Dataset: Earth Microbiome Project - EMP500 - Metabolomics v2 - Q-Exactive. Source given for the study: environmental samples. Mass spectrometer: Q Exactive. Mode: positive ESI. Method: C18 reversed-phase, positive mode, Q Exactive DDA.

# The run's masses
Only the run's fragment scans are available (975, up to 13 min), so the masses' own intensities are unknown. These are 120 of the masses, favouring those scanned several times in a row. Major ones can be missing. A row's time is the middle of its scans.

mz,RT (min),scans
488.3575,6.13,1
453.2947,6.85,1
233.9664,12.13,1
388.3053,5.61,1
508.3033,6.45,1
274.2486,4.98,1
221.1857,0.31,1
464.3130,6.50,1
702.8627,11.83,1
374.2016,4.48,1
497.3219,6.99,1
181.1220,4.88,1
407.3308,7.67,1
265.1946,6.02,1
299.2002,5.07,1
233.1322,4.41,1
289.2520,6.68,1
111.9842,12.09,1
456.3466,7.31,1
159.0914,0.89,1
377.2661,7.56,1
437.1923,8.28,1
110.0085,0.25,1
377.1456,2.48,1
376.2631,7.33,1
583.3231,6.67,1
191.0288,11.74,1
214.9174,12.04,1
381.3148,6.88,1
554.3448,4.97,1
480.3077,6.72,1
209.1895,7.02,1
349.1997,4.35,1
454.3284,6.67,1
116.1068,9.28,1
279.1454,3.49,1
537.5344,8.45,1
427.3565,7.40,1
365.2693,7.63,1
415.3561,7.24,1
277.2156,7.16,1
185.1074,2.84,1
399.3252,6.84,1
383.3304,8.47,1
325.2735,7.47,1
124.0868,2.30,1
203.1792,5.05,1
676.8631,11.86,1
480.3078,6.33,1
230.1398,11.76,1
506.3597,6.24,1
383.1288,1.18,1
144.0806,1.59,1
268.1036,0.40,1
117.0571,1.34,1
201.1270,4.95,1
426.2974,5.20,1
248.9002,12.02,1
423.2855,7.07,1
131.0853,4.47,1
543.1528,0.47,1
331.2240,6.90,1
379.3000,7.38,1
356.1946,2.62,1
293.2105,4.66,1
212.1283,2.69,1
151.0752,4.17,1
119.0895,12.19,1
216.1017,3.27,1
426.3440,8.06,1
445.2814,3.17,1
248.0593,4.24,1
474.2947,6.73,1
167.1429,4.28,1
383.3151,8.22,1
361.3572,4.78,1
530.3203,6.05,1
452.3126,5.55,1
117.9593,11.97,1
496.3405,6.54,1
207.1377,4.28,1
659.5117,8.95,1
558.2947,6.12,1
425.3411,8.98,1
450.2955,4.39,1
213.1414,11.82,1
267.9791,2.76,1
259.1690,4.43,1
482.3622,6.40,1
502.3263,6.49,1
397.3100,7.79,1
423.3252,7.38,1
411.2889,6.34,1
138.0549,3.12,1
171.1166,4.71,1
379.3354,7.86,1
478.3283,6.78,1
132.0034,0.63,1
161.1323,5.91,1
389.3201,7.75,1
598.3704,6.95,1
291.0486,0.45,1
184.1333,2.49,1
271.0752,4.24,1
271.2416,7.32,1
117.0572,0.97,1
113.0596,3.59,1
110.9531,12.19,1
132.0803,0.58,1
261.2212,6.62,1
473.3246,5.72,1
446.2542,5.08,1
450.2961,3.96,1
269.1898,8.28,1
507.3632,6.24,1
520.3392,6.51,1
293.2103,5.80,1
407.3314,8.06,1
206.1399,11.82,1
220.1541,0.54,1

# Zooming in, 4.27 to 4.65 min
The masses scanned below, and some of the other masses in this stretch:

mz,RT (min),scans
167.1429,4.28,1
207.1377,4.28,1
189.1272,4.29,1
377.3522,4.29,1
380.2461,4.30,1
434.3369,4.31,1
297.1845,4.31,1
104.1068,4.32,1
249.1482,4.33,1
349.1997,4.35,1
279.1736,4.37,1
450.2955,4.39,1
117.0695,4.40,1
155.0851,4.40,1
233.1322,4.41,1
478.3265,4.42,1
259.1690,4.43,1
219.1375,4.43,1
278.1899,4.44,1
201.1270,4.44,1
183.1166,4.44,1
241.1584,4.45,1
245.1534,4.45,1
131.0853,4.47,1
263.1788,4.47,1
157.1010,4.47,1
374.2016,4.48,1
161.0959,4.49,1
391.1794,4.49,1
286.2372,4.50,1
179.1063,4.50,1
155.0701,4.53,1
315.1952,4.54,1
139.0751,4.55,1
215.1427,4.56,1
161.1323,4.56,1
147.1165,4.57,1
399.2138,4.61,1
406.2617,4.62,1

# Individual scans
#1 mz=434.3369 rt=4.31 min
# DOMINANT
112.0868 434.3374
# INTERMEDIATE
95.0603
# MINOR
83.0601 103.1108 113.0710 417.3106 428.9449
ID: Composition C25H44N3O3+; not identified further.
Assigned peaks: 434.3374 = C25H44N3O3+ (precursor); 417.3106 = C25H41N2O3+ (NH3 lost); 113.0710 = C5H9N2O+; 112.0868 = C5H10N3+; 103.1108 = C6H15O+; 95.0603 = C5H7N2+; 83.0601 = C4H7N2+

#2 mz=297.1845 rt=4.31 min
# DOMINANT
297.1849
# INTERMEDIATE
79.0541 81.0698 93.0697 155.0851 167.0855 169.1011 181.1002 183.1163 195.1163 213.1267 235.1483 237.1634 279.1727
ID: Composition C20H25O2+; not identified further.
Assigned peaks: 297.1849 = C20H25O2+ (precursor); 237.1634 = C18H21+ (C2H4O2 lost); 235.1483 = C18H19+ (C2H6O2 lost); 213.1267 = C15H17O+ (C5H8O lost); 195.1163 = C15H15+; 183.1163 = C14H15+; 181.1002 = C14H13+; 169.1011 = C13H13+; 167.0855 = C13H11+; 155.0851 = C12H11+; 93.0697 = C7H9+; 81.0698 = C6H9+; 79.0541 = C6H7+

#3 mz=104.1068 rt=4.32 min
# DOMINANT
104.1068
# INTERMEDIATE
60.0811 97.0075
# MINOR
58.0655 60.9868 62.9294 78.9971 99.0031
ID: Composition C5H14NO+; not identified further.

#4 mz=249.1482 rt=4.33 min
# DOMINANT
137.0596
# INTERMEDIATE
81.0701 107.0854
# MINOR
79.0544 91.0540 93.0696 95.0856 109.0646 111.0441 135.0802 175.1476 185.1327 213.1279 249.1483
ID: Composition C15H21O3+; not identified further.
Assigned peaks: 249.1483 = C15H21O3+ (precursor); 213.1279 = C15H17O+ (2 H2O lost); 185.1327 = C14H17+ (CH2O2 + H2O lost); 175.1476 = C13H19+ (C2H2O3 lost); 137.0596 = C8H9O2+; 135.0802 = C9H11O+; 111.0441 = C6H7O2+; 109.0646 = C7H9O+; 107.0854 = C8H11+; 95.0856 = C7H11+; 93.0696 = C7H9+; 91.0540 = C7H7+; 81.0701 = C6H9+; 79.0544 = C6H7+

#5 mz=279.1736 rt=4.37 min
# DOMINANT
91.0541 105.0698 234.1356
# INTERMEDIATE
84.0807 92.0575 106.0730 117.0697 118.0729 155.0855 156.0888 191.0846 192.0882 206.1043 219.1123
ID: Low-mass fragments fit 155.0855 C12H11+, 117.0697 C9H9+, 105.0698 C8H9+, 91.0541 C7H7+, 84.0807 C5H10N+. Possible markers: 91.0541 (benzyl or tropylium), 84.0807 (lysine or pipecolate immonium).

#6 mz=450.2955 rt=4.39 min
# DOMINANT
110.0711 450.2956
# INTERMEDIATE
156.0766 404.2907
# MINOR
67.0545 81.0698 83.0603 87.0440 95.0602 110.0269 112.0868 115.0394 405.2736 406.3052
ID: Ion C24H40N3O5+, likely [M+H]+ of C24H39N3O5; structure open.
Assigned peaks: 450.2956 = C24H40N3O5+ (precursor); 406.3052 = C23H40N3O3+ (CO2 lost); 404.2907 = C23H38N3O3+ (CH2O2 lost); 156.0766 = C6H10N3O2+; 115.0394 = C5H7O3+; 112.0868 = C5H10N3+; 110.0711 = C5H8N3+; 95.0602 = C5H7N2+; 87.0440 = C4H7O2+; 83.0603 = C4H7N2+; 81.0698 = C6H9+

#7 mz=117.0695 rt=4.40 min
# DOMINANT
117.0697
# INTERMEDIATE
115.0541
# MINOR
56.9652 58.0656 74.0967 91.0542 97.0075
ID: Composition C9H9+; not identified further.

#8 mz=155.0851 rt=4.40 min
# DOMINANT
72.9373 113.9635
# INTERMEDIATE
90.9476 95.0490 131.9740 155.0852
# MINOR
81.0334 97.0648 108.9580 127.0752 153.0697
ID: Composition C12H11+; not identified further. Possibly formed in the source. Some main peaks are unassigned, so the spectrum may be mixed.

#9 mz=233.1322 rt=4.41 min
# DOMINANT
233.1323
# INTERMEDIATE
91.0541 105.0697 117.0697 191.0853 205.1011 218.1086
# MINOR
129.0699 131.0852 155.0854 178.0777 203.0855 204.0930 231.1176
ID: Composition C18H17+; not identified further.
Assigned peaks: 233.1323 = C18H17+ (precursor); 218.1086 = C17H14+•; 205.1011 = C16H13+ (C2H4 lost); 203.0855 = C16H11+ (C2H6 lost); 191.0853 = C15H11+ (C3H6 lost); 155.0854 = C12H11+ (C6H6 lost); 131.0852 = C10H11+; 129.0699 = C10H9+; 117.0697 = C9H9+; 105.0697 = C8H9+; 91.0541 = C7H7+

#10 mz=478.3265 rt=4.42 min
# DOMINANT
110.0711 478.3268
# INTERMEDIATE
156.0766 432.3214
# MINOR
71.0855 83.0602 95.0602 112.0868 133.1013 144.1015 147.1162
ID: Ion C26H44N3O5+, likely [M+H]+ of C26H43N3O5; structure open.
Assigned peaks: 478.3268 = C26H44N3O5+ (precursor); 432.3214 = C25H42N3O3+ (CH2O2 lost); 156.0766 = C6H10N3O2+; 147.1162 = C11H15+; 144.1015 = C7H14NO2+; 112.0868 = C5H10N3+; 110.0711 = C5H8N3+; 95.0602 = C5H7N2+; 83.0602 = C4H7N2+; 71.0855 = C5H11+

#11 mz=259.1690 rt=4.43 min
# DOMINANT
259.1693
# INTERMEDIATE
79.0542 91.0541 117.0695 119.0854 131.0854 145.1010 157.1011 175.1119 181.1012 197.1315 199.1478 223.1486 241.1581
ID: Composition C17H23O2+; not identified further.
Assigned peaks: 259.1693 = C17H23O2+ (precursor); 241.1581 = C17H21O+ (H2O lost); 223.1486 = C17H19+ (2 H2O lost); 199.1478 = C15H19+ (C2H4O2 lost); 197.1315 = C15H17+ (C2H6O2 lost); 181.1012 = C14H13+; 175.1119 = C12H15O+ (C5H8O lost); 157.1011 = C12H13+; 145.1010 = C11H13+; 131.0854 = C10H11+; 119.0854 = C9H11+; 117.0695 = C9H9+; 91.0541 = C7H7+; 79.0542 = C6H7+

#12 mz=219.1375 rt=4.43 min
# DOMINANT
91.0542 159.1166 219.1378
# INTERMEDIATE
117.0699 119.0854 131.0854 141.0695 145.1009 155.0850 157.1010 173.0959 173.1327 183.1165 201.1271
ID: Composition C14H19O2+; not identified further.
Assigned peaks: 219.1378 = C14H19O2+ (precursor); 201.1271 = C14H17O+ (H2O lost); 183.1165 = C14H15+ (2 H2O lost); 173.1327 = C13H17+ (CH2O2 lost); 173.0959 = C12H13O+ (C2H6O lost); 159.1166 = C12H15+ (C2H4O2 lost); 157.1010 = C12H13+ (C2H6O2 lost); 155.0850 = C12H11+; 145.1009 = C11H13+ (C3H6O2 lost); 141.0695 = C11H9+; 131.0854 = C10H11+ (C4H8O2 lost); 119.0854 = C9H11+; 117.0699 = C9H9+; 91.0542 = C7H7+

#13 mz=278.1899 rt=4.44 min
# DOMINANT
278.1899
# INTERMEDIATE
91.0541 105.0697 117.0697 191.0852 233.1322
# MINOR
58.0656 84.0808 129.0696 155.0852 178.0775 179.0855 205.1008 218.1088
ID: [M+H]+, C20H23N, CN(C)CCC=C1c2ccccc2CCc2ccccc21, Amitriptyline [level 2].
Assigned peaks: 278.1899 = C20H24N+ (precursor); 233.1322 = C18H17+ (C2H7N lost); 218.1088 = C17H14+•; 205.1008 = C16H13+ (C4H11N lost); 191.0852 = C15H11+ (C5H13N lost); 179.0855 = C14H11+ (C6H13N lost); 155.0852 = C12H11+; 129.0696 = C10H9+; 117.0697 = C9H9+; 105.0697 = C8H9+; 91.0541 = C7H7+ benzyl/tropylium; 84.0808 = C5H10N+; 58.0656 = C3H8N+ dimethyliminium

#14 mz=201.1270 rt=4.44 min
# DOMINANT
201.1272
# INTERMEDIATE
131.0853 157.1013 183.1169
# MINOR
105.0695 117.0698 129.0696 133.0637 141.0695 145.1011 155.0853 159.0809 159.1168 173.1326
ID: Composition C14H17O+; not identified further.
Assigned peaks: 201.1272 = C14H17O+ (precursor); 183.1169 = C14H15+ (H2O lost); 173.1326 = C13H17+ (CO lost); 159.1168 = C12H15+ (C2H2O lost); 159.0809 = C11H11O+ (C3H6 lost); 157.1013 = C12H13+ (C2H4O lost); 155.0853 = C12H11+ (C2H6O lost); 145.1011 = C11H13+ (C3H4O lost); 141.0695 = C11H9+ (C3H8O lost); 133.0637 = C9H9O+ (C5H8 lost); 131.0853 = C10H11+ (C4H6O lost); 129.0696 = C10H9+ (C4H8O lost); 117.0698 = C9H9+ (C5H8O lost); 105.0695 = C8H9+ (C6H8O lost)

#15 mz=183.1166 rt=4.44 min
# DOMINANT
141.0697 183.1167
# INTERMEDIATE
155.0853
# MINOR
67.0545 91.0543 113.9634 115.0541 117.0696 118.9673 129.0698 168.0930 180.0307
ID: Composition C14H15+; not identified further.
Assigned peaks: 183.1167 = C14H15+ (precursor); 155.0853 = C12H11+ (C2H4 lost); 141.0697 = C11H9+ (C3H6 lost); 129.0698 = C10H9+ (C4H6 lost); 117.0696 = C9H9+ (C5H6 lost); 115.0541 = C9H7+ (C5H8 lost); 91.0543 = C7H7+ (C7H8 lost); 67.0545 = C5H7+

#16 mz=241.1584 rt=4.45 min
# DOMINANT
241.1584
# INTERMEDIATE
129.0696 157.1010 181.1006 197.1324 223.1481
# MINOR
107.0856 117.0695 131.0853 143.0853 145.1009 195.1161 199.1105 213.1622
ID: Composition C17H21O+; not identified further.
Assigned peaks: 241.1584 = C17H21O+ (precursor); 223.1481 = C17H19+ (H2O lost); 199.1105 = C14H15O+ (C3H6 lost); 197.1324 = C15H17+ (C2H4O lost); 195.1161 = C15H15+ (C2H6O lost); 181.1006 = C14H13+ (C3H8O lost); 157.1010 = C12H13+ (C5H8O lost); 145.1009 = C11H13+ (C6H8O lost); 143.0853 = C11H11+ (C6H10O lost); 131.0853 = C10H11+; 129.0696 = C10H9+; 117.0695 = C9H9+; 107.0856 = C8H11+

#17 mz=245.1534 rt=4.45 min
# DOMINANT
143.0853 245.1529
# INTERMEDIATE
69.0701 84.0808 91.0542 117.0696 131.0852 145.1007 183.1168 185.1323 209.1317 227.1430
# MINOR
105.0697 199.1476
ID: The ion is best explained as C16H21O2+.
Assigned peaks: 245.1529 = C16H21O2+ (precursor); 227.1430 = C16H19O+ (H2O lost); 209.1317 = C16H17+ (2 H2O lost); 199.1476 = C15H19+ (CH2O2 lost); 185.1323 = C14H17+ (C2H4O2 lost); 183.1168 = C14H15+ (C2H6O2 lost); 145.1007 = C11H13+; 143.0853 = C11H11+; 131.0852 = C10H11+; 117.0696 = C9H9+; 105.0697 = C8H9+; 91.0542 = C7H7+; 69.0701 = C5H9+

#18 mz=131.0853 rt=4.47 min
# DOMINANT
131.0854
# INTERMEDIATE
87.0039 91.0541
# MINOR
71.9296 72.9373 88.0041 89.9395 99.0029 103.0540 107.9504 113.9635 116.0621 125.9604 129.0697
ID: Composition C10H11+; not identified further.

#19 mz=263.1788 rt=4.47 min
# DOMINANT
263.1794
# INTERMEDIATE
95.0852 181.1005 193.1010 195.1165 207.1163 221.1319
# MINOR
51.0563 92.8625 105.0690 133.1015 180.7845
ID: Tentative composition C20H23+.
Assigned peaks: 263.1794 = C20H23+ (precursor); 221.1319 = C17H17+ (C3H6 lost); 207.1163 = C16H15+ (C4H8 lost); 195.1165 = C15H15+ (C5H8 lost); 193.1010 = C15H13+ (C5H10 lost); 181.1005 = C14H13+ (C6H10 lost); 133.1015 = C10H13+; 105.0690 = C8H9+; 95.0852 = C7H11+

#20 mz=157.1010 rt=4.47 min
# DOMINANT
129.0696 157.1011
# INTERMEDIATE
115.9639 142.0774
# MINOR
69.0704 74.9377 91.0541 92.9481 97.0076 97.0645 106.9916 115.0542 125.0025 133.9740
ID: Composition C12H13+; not identified further.
Assigned peaks: 157.1011 = C12H13+ (precursor); 142.0774 = C11H10+•; 129.0696 = C10H9+ (C2H4 lost); 115.0542 = C9H7+ (C3H6 lost); 91.0541 = C7H7+ (C5H6 lost); 69.0704 = C5H9+ (C7H4 lost)

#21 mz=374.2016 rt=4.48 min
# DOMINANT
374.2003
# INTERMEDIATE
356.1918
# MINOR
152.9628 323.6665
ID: Tentative composition C20H30NaO5+. What was isolated is the M+1 isotope of that ion.

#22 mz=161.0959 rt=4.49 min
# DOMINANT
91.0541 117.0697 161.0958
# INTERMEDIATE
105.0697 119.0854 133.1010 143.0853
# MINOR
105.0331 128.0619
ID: Composition C11H13O+; not identified further.
Assigned peaks: 161.0958 = C11H13O+ (precursor); 143.0853 = C11H11+ (H2O lost); 133.1010 = C10H13+ (CO lost); 119.0854 = C9H11+ (C2H2O lost); 117.0697 = C9H9+ (C2H4O lost); 105.0697 = C8H9+ (C3H4O lost); 91.0541 = C7H7+ (C4H6O lost)

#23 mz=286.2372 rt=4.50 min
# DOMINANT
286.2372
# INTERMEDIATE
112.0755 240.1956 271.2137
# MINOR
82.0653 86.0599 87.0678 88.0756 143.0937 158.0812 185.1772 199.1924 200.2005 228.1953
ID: Tentative composition C16H32NO3+.
Assigned peaks: 286.2372 = C16H32NO3+ (precursor); 240.1956 = C14H26NO2+ (C2H6O lost); 228.1953 = C13H26NO2+ (C3H6O lost); 200.2005 = C12H26NO+ (C4H6O2 lost); 158.0812 = C7H12NO3+; 112.0755 = C6H10NO+; 88.0756 = C4H10NO+; 86.0599 = C4H8NO+; 82.0653 = C5H8N+

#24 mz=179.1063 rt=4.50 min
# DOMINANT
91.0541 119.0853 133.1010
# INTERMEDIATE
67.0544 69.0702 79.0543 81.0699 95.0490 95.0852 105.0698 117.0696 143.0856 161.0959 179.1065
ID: Ion C11H15O2+, likely [M+H]+ of C11H14O2; structure open.
Assigned peaks: 179.1065 = C11H15O2+ (precursor); 161.0959 = C11H13O+ (H2O lost); 143.0856 = C11H11+ (2 H2O lost); 133.1010 = C10H13+ (CH2O2 lost); 119.0853 = C9H11+ (C2H4O2 lost); 117.0696 = C9H9+ (C2H6O2 lost); 105.0698 = C8H9+ (C3H6O2 lost); 95.0852 = C7H11+ (C4H4O2 lost); 95.0490 = C6H7O+ (C5H8O lost); 91.0541 = C7H7+ (C4H8O2 lost); 81.0699 = C6H9+ (C5H6O2 lost); 79.0543 = C6H7+; 69.0702 = C5H9+; 67.0544 = C5H7+

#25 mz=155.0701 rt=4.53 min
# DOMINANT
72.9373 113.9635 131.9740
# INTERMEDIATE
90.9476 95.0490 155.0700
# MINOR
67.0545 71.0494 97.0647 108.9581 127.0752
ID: Composition C8H11O3+; not identified further. Some main peaks are unassigned, so the spectrum may be mixed.

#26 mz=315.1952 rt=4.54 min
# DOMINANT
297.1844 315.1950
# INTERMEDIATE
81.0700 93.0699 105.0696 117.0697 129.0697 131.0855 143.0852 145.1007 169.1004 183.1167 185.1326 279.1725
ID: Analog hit: FA 20:5;O | [M+H-H2O]+ | delta +13.9793 | +O -H2. 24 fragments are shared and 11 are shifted. That gives C20H27O3+. Likely change: CH2 oxidized to a carbonyl. The formula is firmer than the structure.
Assigned peaks: 315.1950 = C20H27O3+ (precursor); 297.1844 = C20H25O2+ (H2O lost); 185.1326 = C14H17+; 183.1167 = C14H15+; 169.1004 = C13H13+; 145.1007 = C11H13+; 143.0852 = C11H11+; 131.0855 = C10H11+; 129.0697 = C10H9+; 117.0697 = C9H9+; 105.0696 = C8H9+; 93.0699 = C7H9+; 81.0700 = C6H9+

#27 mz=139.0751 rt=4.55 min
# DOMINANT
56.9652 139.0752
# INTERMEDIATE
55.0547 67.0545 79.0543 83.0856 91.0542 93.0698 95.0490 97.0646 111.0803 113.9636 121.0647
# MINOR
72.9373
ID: Composition C8H11O2+; not identified further.
Assigned peaks: 139.0752 = C8H11O2+ (precursor); 121.0647 = C8H9O+ (H2O lost); 111.0803 = C7H11O+ (CO lost); 97.0646 = C6H9O+ (C2H2O lost); 95.0490 = C6H7O+ (C2H4O lost); 93.0698 = C7H9+ (CH2O2 lost); 91.0542 = C7H7+ (CH4O2 lost); 83.0856 = C6H11+ (C2O2 lost); 79.0543 = C6H7+ (C2H4O2 lost); 67.0545 = C5H7+ (C3H4O2 lost); 55.0547 = C4H7+ (C4H4O2 lost)

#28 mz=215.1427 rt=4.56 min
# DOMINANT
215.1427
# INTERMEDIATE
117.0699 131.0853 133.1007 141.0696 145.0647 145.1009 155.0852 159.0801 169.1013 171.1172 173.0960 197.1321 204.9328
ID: Composition C15H19O+; not identified further.
Assigned peaks: 215.1427 = C15H19O+ (precursor); 197.1321 = C15H17+ (H2O lost); 173.0960 = C12H13O+ (C3H6 lost); 171.1172 = C13H15+ (C2H4O lost); 169.1013 = C13H13+ (C2H6O lost); 159.0801 = C11H11O+ (C4H8 lost); 155.0852 = C12H11+ (C3H8O lost); 145.1009 = C11H13+ (C4H6O lost); 145.0647 = C10H9O+ (C5H10 lost); 141.0696 = C11H9+ (C4H10O lost); 133.1007 = C10H13+ (C5H6O lost); 131.0853 = C10H11+ (C5H8O lost); 117.0699 = C9H9+ (C6H10O lost)

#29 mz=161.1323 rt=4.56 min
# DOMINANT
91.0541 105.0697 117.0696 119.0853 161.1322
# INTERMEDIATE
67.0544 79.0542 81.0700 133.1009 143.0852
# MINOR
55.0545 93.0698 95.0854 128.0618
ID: Composition C12H17+; not identified further.
Assigned peaks: 161.1322 = C12H17+ (precursor); 133.1009 = C10H13+ (C2H4 lost); 119.0853 = C9H11+ (C3H6 lost); 117.0696 = C9H9+ (C3H8 lost); 105.0697 = C8H9+ (C4H8 lost); 95.0854 = C7H11+ (C5H6 lost); 93.0698 = C7H9+ (C5H8 lost); 91.0541 = C7H7+ (C5H10 lost); 81.0700 = C6H9+ (C6H8 lost); 79.0542 = C6H7+ (C6H10 lost); 67.0544 = C5H7+ (C7H10 lost); 55.0545 = C4H7+

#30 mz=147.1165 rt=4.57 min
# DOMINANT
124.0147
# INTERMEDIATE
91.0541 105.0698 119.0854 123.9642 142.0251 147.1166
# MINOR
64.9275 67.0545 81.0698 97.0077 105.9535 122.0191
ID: Composition C11H15+; not identified further. A better scan would help confirm this. Some main peaks are unassigned, so the spectrum may be mixed.

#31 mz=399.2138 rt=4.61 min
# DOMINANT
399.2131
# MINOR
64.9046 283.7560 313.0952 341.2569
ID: Tentative composition C22H32NaO5+. A better scan would help confirm this.

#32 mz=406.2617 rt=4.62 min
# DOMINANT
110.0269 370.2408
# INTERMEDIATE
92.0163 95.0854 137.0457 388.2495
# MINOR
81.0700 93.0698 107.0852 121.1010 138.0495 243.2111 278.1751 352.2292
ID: Tentative composition C20H40NO5S+.
Assigned peaks: 370.2408 = C20H36NO3S+ (2 H2O lost); 352.2292 = C20H34NO2S+ (3 H2O lost); 243.2111 = C18H27+; 121.1010 = C9H13+; 110.0269 = C2H8NO2S+; 107.0852 = C8H11+; 95.0854 = C7H11+; 93.0698 = C7H9+; 92.0163 = C2H6NOS+; 81.0700 = C6H9+

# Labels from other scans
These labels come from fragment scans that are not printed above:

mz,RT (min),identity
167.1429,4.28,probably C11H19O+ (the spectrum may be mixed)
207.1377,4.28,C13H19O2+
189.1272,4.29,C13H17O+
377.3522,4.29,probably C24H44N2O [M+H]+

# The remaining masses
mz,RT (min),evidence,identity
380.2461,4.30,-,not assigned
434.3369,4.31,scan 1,C25H44N3O3+
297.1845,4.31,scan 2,C20H25O2+
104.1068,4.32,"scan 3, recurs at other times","probably C5H14NO+ (perhaps background, or a peak's tail)"
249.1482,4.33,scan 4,C15H21O3+
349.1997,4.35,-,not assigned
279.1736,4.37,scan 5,not assigned
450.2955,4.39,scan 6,probably C24H39N3O5 [M+H]+
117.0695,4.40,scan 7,probably C9H9+
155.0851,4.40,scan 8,probably C12H11+ (the spectrum may be mixed)
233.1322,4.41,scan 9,C18H17+
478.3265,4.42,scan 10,probably C26H43N3O5 [M+H]+
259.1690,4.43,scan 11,C17H23O2+
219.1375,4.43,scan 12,C14H19O2+
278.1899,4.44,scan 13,"putatively Amitriptyline, C20H23N [M+H]+"
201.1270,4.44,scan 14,C14H17O+
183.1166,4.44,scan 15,C14H15+
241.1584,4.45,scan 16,C17H21O+
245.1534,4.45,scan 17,C16H21O2+
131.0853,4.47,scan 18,probably C10H11+
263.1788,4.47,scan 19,tentatively C20H23+
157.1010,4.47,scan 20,C12H13+
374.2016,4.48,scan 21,perhaps an isotope peak of C20H30NaO5+
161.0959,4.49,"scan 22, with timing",probably [M+H-H2O]+ of the molecule that gives 179.1063 (C11H14O2)
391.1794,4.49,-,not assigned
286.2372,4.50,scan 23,tentatively C16H32NO3+
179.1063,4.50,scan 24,probably C11H14O2 [M+H]+
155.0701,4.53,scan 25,probably C8H11O3+ (the spectrum may be mixed)
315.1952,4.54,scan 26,C20H27O3+
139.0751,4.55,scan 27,C8H11O2+
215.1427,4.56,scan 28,C15H19O+
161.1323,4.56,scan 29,C12H17+
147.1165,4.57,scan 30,probably C11H15+ (the spectrum may be mixed)
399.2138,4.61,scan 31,tentatively C22H32NaO5+
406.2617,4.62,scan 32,tentatively C20H40NO5S+

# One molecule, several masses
- At 4.50 min, 2 masses probably come from one molecule, C11H14O2: 179.1063 [M+H]+ and 161.0959 [M+H-H2O]+.